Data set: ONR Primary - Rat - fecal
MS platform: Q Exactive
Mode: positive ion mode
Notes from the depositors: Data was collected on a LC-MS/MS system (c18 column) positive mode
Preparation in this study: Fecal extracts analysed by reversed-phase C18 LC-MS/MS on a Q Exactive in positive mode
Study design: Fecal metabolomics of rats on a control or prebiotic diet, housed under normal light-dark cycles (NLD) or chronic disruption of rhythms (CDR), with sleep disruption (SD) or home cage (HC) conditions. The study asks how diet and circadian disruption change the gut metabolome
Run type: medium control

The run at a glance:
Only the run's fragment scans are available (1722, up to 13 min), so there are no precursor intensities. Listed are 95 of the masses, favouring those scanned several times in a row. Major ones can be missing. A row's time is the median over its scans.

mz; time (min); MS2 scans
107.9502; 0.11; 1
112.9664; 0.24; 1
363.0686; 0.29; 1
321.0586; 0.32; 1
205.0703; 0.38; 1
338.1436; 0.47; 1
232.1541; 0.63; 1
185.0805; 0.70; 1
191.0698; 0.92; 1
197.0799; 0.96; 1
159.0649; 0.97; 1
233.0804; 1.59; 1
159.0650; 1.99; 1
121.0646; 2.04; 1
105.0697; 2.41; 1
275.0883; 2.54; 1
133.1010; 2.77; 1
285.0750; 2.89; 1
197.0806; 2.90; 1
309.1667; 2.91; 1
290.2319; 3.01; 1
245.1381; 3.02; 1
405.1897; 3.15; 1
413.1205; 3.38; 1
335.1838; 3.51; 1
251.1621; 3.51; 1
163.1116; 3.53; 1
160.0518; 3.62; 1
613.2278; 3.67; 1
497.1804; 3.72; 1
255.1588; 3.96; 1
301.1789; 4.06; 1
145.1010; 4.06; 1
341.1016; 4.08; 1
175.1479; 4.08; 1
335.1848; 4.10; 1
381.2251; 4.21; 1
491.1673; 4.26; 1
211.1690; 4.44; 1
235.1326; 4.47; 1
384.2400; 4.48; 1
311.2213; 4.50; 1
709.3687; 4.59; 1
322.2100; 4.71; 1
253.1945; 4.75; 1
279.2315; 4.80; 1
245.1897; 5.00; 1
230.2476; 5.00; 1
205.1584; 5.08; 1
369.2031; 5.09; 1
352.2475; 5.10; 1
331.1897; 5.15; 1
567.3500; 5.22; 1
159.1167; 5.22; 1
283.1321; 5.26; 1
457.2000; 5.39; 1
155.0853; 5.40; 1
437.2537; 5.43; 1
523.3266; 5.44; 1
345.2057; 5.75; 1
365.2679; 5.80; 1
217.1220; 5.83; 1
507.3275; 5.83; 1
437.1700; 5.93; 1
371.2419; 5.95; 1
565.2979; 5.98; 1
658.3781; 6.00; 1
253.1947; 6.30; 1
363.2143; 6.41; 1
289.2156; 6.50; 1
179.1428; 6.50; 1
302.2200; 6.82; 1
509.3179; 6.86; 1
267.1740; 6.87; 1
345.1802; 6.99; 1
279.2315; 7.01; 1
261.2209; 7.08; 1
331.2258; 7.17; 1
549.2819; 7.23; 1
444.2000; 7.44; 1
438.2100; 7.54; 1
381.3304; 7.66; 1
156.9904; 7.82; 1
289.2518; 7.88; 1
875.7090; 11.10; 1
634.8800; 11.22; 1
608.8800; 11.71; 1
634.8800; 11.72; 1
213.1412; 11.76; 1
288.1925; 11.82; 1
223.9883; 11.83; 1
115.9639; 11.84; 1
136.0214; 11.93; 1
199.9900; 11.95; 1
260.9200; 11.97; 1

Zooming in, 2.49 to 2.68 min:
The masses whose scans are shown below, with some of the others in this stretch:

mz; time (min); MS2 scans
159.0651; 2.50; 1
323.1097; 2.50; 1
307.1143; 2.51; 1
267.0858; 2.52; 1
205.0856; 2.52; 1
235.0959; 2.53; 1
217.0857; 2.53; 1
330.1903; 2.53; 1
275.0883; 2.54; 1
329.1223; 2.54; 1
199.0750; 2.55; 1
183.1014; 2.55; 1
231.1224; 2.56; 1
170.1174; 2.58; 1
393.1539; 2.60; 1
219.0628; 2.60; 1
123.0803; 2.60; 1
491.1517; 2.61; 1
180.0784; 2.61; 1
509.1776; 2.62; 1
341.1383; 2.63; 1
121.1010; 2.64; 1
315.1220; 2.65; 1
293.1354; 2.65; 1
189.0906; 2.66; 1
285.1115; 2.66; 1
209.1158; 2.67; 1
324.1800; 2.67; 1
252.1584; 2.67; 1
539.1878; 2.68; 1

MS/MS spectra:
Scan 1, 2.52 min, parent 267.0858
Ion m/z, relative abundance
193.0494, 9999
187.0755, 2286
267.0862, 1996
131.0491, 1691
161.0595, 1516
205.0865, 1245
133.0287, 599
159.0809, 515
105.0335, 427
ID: Composition C13H15O6+; not identified further. Confidence 0.91.
Peaks: m/z 105.0335 C7H5O+ loss of C6H10O5; m/z 131.0491 C9H7O+ loss of C4H8O5; m/z 133.0287 C8H5O2+ loss of C5H10O4; m/z 159.0809 C11H11O+ loss of C2H4O5; m/z 161.0595 C10H9O2+ loss of C3H6O4; m/z 187.0755 C12H11O2+ loss of CH4O4; m/z 193.0494 C10H9O4+ loss of C3H6O2; m/z 205.0865 C12H13O3+ loss of CH2O3; m/z 267.0862 C13H15O6+ precursor

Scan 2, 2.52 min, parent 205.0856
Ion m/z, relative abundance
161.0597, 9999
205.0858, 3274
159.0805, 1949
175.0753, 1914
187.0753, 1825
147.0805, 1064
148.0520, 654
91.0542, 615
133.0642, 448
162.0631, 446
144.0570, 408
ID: Composition C12H13O3+; not identified further. Confidence 1.00.
Peaks: m/z 91.0542 C7H7+ loss of C5H6O3; m/z 133.0642 C9H9O+ loss of C3H4O2; m/z 147.0805 C10H11O+ loss of C2H2O2; m/z 159.0805 C11H11O+ loss of CH2O2; m/z 161.0597 C10H9O2+ loss of C2H4O; m/z 175.0753 C11H11O2+ loss of CH2O; m/z 187.0753 C12H11O2+ loss of H2O; m/z 205.0858 C12H13O3+ precursor

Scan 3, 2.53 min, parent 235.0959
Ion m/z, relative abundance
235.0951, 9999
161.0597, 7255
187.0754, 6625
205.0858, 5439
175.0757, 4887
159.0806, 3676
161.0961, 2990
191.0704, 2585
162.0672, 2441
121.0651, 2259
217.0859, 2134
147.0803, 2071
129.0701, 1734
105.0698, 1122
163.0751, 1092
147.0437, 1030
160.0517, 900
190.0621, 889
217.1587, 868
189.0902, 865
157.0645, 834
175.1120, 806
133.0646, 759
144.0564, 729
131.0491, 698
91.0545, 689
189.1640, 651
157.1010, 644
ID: Composition C13H15O4+; not identified further. Confidence 1.00.
Peaks: m/z 91.0545 C7H7+ loss of C6H8O4; m/z 105.0698 C8H9+ loss of C5H6O4; m/z 121.0651 C8H9O+ loss of C5H6O3; m/z 129.0701 C10H9+ loss of C3H6O4; m/z 131.0491 C9H7O+ loss of C4H8O3; m/z 133.0646 C9H9O+ loss of C4H6O3; m/z 144.0564 C10H8O+•; m/z 147.0437 C9H7O2+ loss of C4H8O2; m/z 147.0803 C10H11O+ loss of C3H4O3; m/z 157.0645 C11H9O+ loss of C2H6O3; m/z 157.1010 C12H13+ loss of CH2O4; m/z 159.0806 C11H11O+ loss of C2H4O3; m/z 160.0517 C10H8O2+•; m/z 161.0597 C10H9O2+ loss of C3H6O2; m/z 161.0961 C11H13O+ loss of C2H2O3; m/z 162.0672 C10H10O2+•; m/z 163.0751 C10H11O2+ loss of C3H4O2; m/z 175.0757 C11H11O2+ loss of C2H4O2; m/z 187.0754 C12H11O2+ loss of CH4O2; m/z 189.0902 C12H13O2+ loss of CH2O2; m/z 190.0621 C11H10O3+•; m/z 191.0704 C11H11O3+ loss of C2H4O; m/z 205.0858 C12H13O3+ loss of CH2O; m/z 217.0859 C13H13O3+ loss of H2O; m/z 235.0951 C13H15O4+ precursor

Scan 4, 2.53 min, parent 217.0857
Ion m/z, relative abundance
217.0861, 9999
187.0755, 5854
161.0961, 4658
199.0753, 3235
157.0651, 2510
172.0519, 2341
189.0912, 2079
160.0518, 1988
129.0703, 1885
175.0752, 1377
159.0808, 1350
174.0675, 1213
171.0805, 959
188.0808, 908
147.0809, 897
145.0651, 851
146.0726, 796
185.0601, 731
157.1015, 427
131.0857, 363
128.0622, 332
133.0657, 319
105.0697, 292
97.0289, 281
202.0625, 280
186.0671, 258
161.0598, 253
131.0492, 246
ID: Composition C13H13O3+; not identified further. Confidence 1.00.
Peaks: m/z 97.0289 C5H5O2+ loss of C8H8O; m/z 105.0697 C8H9+ loss of C5H4O3; m/z 129.0703 C10H9+ loss of C3H4O3; m/z 131.0492 C9H7O+ loss of C4H6O2; m/z 131.0857 C10H11+ loss of C3H2O3; m/z 133.0657 C9H9O+ loss of C4H4O2; m/z 145.0651 C10H9O+ loss of C3H4O2; m/z 146.0726 C10H10O+•; m/z 147.0809 C10H11O+ loss of C3H2O2; m/z 157.0651 C11H9O+ loss of C2H4O2; m/z 159.0808 C11H11O+ loss of C2H2O2; m/z 160.0518 C10H8O2+•; m/z 161.0598 C10H9O2+ loss of C3H4O; m/z 161.0961 C11H13O+ loss of C2O2; m/z 171.0805 C12H11O+ loss of CH2O2; m/z 172.0519 C11H8O2+•; m/z 174.0675 C11H10O2+•; m/z 175.0752 C11H11O2+ loss of C2H2O; m/z 185.0601 C12H9O2+ loss of CH4O; m/z 187.0755 C12H11O2+ loss of CH2O; m/z 189.0912 C12H13O2+ loss of CO; m/z 199.0753 C13H11O2+ loss of H2O; m/z 217.0861 C13H13O3+ precursor

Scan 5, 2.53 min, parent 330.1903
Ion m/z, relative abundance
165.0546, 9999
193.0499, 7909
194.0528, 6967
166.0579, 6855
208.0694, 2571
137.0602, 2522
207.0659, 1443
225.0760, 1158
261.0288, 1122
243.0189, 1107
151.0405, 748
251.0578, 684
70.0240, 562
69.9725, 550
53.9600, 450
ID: Composition C16H28NO6+; not identified further. Much of the strong signal is not assigned to this ion.

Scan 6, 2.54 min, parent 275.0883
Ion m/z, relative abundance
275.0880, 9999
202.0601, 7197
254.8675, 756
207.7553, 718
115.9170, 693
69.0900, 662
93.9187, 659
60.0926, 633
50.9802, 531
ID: Composition C13H16NaO5+; not identified further. Another ion of the same compound would help confirm this. Confidence 0.96.
Peaks: m/z 202.0601 C10H11NaO3+•; m/z 275.0880 C13H16NaO5+ precursor

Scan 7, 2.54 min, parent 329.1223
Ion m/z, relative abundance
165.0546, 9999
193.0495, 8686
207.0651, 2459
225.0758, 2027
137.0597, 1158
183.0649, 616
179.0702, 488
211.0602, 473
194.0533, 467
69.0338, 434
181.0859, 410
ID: Tentative composition C15H21O8+. Confidence 0.83.
Peaks: m/z 69.0338 C4H5O+; m/z 137.0597 C8H9O2+ loss of C7H12O6; m/z 165.0546 C9H9O3+ loss of C6H12O5; m/z 179.0702 C10H11O3+ loss of C5H10O5; m/z 181.0859 C10H13O3+ loss of C5H8O5; m/z 183.0649 C9H11O4+ loss of C6H10O4; m/z 193.0495 C10H9O4+ loss of C5H12O4; m/z 207.0651 C11H11O4+ loss of C4H10O4; m/z 211.0602 C10H11O5+ loss of C5H10O3; m/z 225.0758 C11H13O5+ loss of C4H8O3

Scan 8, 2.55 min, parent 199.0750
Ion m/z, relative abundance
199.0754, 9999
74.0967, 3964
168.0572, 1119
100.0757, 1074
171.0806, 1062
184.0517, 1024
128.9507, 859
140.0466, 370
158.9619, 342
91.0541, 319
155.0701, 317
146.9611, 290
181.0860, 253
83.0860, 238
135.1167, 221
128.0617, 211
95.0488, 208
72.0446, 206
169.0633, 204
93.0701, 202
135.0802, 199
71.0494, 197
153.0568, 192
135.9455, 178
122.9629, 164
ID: Tentative composition C13H11O2+.

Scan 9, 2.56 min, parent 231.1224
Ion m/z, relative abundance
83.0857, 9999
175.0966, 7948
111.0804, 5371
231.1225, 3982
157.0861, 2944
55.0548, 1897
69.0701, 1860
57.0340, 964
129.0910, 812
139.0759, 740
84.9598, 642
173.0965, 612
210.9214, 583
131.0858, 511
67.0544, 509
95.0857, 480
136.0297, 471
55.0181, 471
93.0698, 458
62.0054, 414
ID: Composition C11H19O5+; not identified further. Confidence 0.99.
Peaks: m/z 55.0181 C3H3O+ loss of C8H16O4; m/z 55.0548 C4H7+ loss of C7H12O5; m/z 57.0340 C3H5O+ loss of C8H14O4; m/z 67.0544 C5H7+ loss of C6H12O5; m/z 69.0701 C5H9+ loss of C6H10O5; m/z 83.0857 C6H11+ loss of C5H8O5; m/z 93.0698 C7H9+ loss of C4H10O5; m/z 95.0857 C7H11+ loss of C4H8O5; m/z 111.0804 C7H11O+ loss of C4H8O4; m/z 129.0910 C7H13O2+ loss of C4H6O3; m/z 131.0858 C10H11+; m/z 139.0759 C8H11O2+ loss of C3H8O3; m/z 157.0861 C8H13O3+ loss of C3H6O2; m/z 175.0966 C8H15O4+ loss of C3H4O; m/z 231.1225 C11H19O5+ precursor
Chance of each structure for C11H18O5 [M+H]+: 8-(oxiran-2-ylmethoxy)-8-oxooctanoic acid, O=C(O)CCCCCCC(=O)OCC1CO1, p=24%; O=C1CCCCCCC(=O)OC(CO)CO1 (in silico), p=3%; something else, p=73%

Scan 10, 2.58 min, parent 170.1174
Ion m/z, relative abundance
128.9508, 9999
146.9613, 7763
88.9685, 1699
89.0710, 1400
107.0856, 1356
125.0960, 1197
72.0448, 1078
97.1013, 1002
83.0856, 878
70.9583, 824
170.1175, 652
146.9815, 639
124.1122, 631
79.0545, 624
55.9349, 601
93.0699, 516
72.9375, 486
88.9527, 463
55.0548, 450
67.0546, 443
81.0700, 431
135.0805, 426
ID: Composition C9H16NO2+; not identified further. Much of the strong signal is not assigned to this ion.

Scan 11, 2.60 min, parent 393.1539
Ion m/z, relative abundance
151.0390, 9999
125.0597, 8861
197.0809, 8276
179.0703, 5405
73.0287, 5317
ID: Composition C20H25O8+; not identified further. Confidence 1.00.
Peaks: m/z 73.0287 C3H5O2+; m/z 125.0597 C7H9O2+; m/z 151.0390 C8H7O3+; m/z 179.0703 C10H11O3+; m/z 197.0809 C10H13O4+ loss of C10H12O4

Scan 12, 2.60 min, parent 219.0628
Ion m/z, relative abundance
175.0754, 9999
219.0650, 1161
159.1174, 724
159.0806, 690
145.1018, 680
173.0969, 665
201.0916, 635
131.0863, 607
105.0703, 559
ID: Tentative composition C10H12NaO4+. Another ion of the same compound would help confirm this.

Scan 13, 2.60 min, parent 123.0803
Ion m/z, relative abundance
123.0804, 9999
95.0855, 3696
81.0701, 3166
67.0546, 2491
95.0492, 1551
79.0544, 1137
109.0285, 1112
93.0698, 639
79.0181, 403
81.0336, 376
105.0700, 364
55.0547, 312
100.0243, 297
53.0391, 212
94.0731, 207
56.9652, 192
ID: Composition C8H11O+; not identified further. Confidence 1.00.
Peaks: m/z 53.0391 C4H5+ loss of C4H6O; m/z 55.0547 C4H7+ loss of C4H4O; m/z 67.0546 C5H7+ loss of C3H4O; m/z 79.0181 C5H3O+ loss of C3H8; m/z 79.0544 C6H7+ loss of C2H4O; m/z 81.0336 C5H5O+ loss of C3H6; m/z 81.0701 C6H9+ loss of C2H2O; m/z 93.0698 C7H9+ loss of CH2O; m/z 95.0492 C6H7O+ loss of C2H4; m/z 95.0855 C7H11+ loss of CO; m/z 105.0700 C8H9+ loss of H2O; m/z 123.0804 C8H11O+ precursor

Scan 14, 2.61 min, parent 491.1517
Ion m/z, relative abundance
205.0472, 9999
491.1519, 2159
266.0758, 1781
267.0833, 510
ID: Ion C22H28NaO11+, likely [M+Na]+ of C22H28O11; structure open. Confidence 0.98.
Peaks: m/z 205.0472 C9H10NaO4+; m/z 266.0758 C11H15NaO6+•; m/z 267.0833 C11H16NaO6+; m/z 491.1519 C22H28NaO11+ precursor
Chance of each structure for C22H28O11 [M+Na]+: COc1cc(C(=O)C(CO)Oc2c(OC)cc(C(O)C(O)CO)cc2OC)cc(OC)c1O (in silico), p=19%; something else, p=81%

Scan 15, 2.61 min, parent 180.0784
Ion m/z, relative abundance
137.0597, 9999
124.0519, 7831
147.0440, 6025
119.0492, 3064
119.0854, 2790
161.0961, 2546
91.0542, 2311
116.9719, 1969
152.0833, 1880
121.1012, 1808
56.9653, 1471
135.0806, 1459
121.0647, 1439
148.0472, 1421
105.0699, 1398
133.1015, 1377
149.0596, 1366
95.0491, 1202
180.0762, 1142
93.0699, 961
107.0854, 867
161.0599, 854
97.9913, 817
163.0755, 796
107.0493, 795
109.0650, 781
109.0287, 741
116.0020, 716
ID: Ion C8H10N3O2+, likely [M+H]+ of C8H9N3O2; structure open.

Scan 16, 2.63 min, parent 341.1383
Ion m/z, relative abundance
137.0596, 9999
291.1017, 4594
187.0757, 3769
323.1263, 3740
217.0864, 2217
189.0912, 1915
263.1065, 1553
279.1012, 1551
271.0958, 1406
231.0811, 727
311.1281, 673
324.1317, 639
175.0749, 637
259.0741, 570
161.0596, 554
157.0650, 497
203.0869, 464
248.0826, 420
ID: Composition C20H21O5+; not identified further. Confidence 1.00.
Peaks: m/z 137.0596 C8H9O2+; m/z 157.0650 C11H9O+ loss of C9H12O4; m/z 161.0596 C10H9O2+ loss of C10H12O3; m/z 175.0749 C11H11O2+ loss of C9H10O3; m/z 187.0757 C12H11O2+ loss of C8H10O3; m/z 189.0912 C12H13O2+ loss of C8H8O3; m/z 217.0864 C13H13O3+ loss of C7H8O2; m/z 231.0811 C17H11O+; m/z 263.1065 C18H15O2+ loss of C2H6O3; m/z 271.0958 C16H15O4+ loss of C4H6O; m/z 279.1012 C18H15O3+ loss of C2H6O2; m/z 291.1017 C19H15O3+; m/z 311.1281 C19H19O4+ loss of CH2O

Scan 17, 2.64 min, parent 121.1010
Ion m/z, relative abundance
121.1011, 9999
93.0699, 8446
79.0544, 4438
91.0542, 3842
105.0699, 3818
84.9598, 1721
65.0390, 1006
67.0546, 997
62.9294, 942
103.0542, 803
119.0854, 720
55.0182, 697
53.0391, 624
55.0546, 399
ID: Composition C9H13+; not identified further. Confidence 1.00.
Peaks: m/z 53.0391 C4H5+ loss of C5H8; m/z 55.0546 C4H7+ loss of C5H6; m/z 65.0390 C5H5+ loss of C4H8; m/z 67.0546 C5H7+ loss of C4H6; m/z 79.0544 C6H7+ loss of C3H6; m/z 91.0542 C7H7+ loss of C2H6; m/z 93.0699 C7H9+ loss of C2H4; m/z 105.0699 C8H9+ loss of CH4; m/z 121.1011 C9H13+ precursor
Chance of each structure for C9H14O [M+H-H2O]+: cyclonona-2,6-dien-1-ol, OC1C=CCCC=CCC1, p=4%; nona-3,5,7-trien-2-ol, CC=CC=CC=CC(C)O, p=3%; something else, p=93%

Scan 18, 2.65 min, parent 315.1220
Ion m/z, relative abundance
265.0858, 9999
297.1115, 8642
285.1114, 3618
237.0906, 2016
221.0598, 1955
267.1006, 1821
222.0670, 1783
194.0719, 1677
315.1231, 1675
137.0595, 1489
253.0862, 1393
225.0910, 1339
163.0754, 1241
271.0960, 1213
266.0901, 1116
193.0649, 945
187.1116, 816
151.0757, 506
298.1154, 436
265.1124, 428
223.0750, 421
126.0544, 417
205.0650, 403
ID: Composition C18H19O5+; not identified further. Confidence 1.00.
Peaks: m/z 137.0595 C8H9O2+ loss of C10H10O3; m/z 151.0757 C9H11O2+ loss of C9H8O3; m/z 163.0754 C10H11O2+ loss of C8H8O3; m/z 187.1116 C13H15O+ loss of C5H4O4; m/z 193.0649 C14H9O+ loss of C4H10O4; m/z 194.0719 C14H10O+•; m/z 205.0650 C15H9O+; m/z 221.0598 C15H9O2+; m/z 222.0670 C15H10O2+•; m/z 223.0750 C15H11O2+ loss of C3H8O3; m/z 225.0910 C15H13O2+ loss of C3H6O3; m/z 237.0906 C16H13O2+ loss of C2H6O3; m/z 253.0862 C16H13O3+ loss of C2H6O2; m/z 265.0858 C17H13O3+; m/z 267.1006 C17H15O3+ loss of CH4O2; m/z 271.0960 C16H15O4+ loss of C2H4O; m/z 285.1114 C17H17O4+ loss of CH2O; m/z 297.1115 C18H17O4+ loss of H2O; m/z 315.1231 C18H19O5+ precursor

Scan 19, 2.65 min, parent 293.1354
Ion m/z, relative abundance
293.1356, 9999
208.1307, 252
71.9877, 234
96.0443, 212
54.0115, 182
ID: Tentative composition C14H22NaO5+. Another ion of the same compound would help confirm this.

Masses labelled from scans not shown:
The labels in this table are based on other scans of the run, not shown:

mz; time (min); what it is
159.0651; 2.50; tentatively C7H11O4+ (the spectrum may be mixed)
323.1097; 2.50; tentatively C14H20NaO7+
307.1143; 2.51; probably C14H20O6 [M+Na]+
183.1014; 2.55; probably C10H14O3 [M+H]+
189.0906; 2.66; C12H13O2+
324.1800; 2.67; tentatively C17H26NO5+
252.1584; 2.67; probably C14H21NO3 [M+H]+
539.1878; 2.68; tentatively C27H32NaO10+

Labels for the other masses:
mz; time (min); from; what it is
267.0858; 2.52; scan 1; C13H15O6+
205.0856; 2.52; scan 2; C12H13O3+
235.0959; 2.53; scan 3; C13H15O4+
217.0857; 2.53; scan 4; C13H13O3+
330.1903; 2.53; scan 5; probably C16H28NO6+ (the spectrum may be mixed)
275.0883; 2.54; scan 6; probably C13H16NaO5+
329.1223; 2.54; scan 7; tentatively C15H21O8+
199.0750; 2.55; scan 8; tentatively C13H11O2+
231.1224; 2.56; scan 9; C11H19O5+
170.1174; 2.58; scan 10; probably C9H16NO2+ (the spectrum may be mixed)
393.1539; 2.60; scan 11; C20H25O8+
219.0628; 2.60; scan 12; tentatively C10H12NaO4+
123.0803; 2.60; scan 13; C8H11O+
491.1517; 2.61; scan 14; probably C22H28O11 [M+Na]+
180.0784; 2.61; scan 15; probably C8H9N3O2 [M+H]+
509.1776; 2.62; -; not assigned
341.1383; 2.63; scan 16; C20H21O5+
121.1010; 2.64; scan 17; C9H13+
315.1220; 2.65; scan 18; C18H19O5+
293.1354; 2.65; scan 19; tentatively C14H22NaO5+
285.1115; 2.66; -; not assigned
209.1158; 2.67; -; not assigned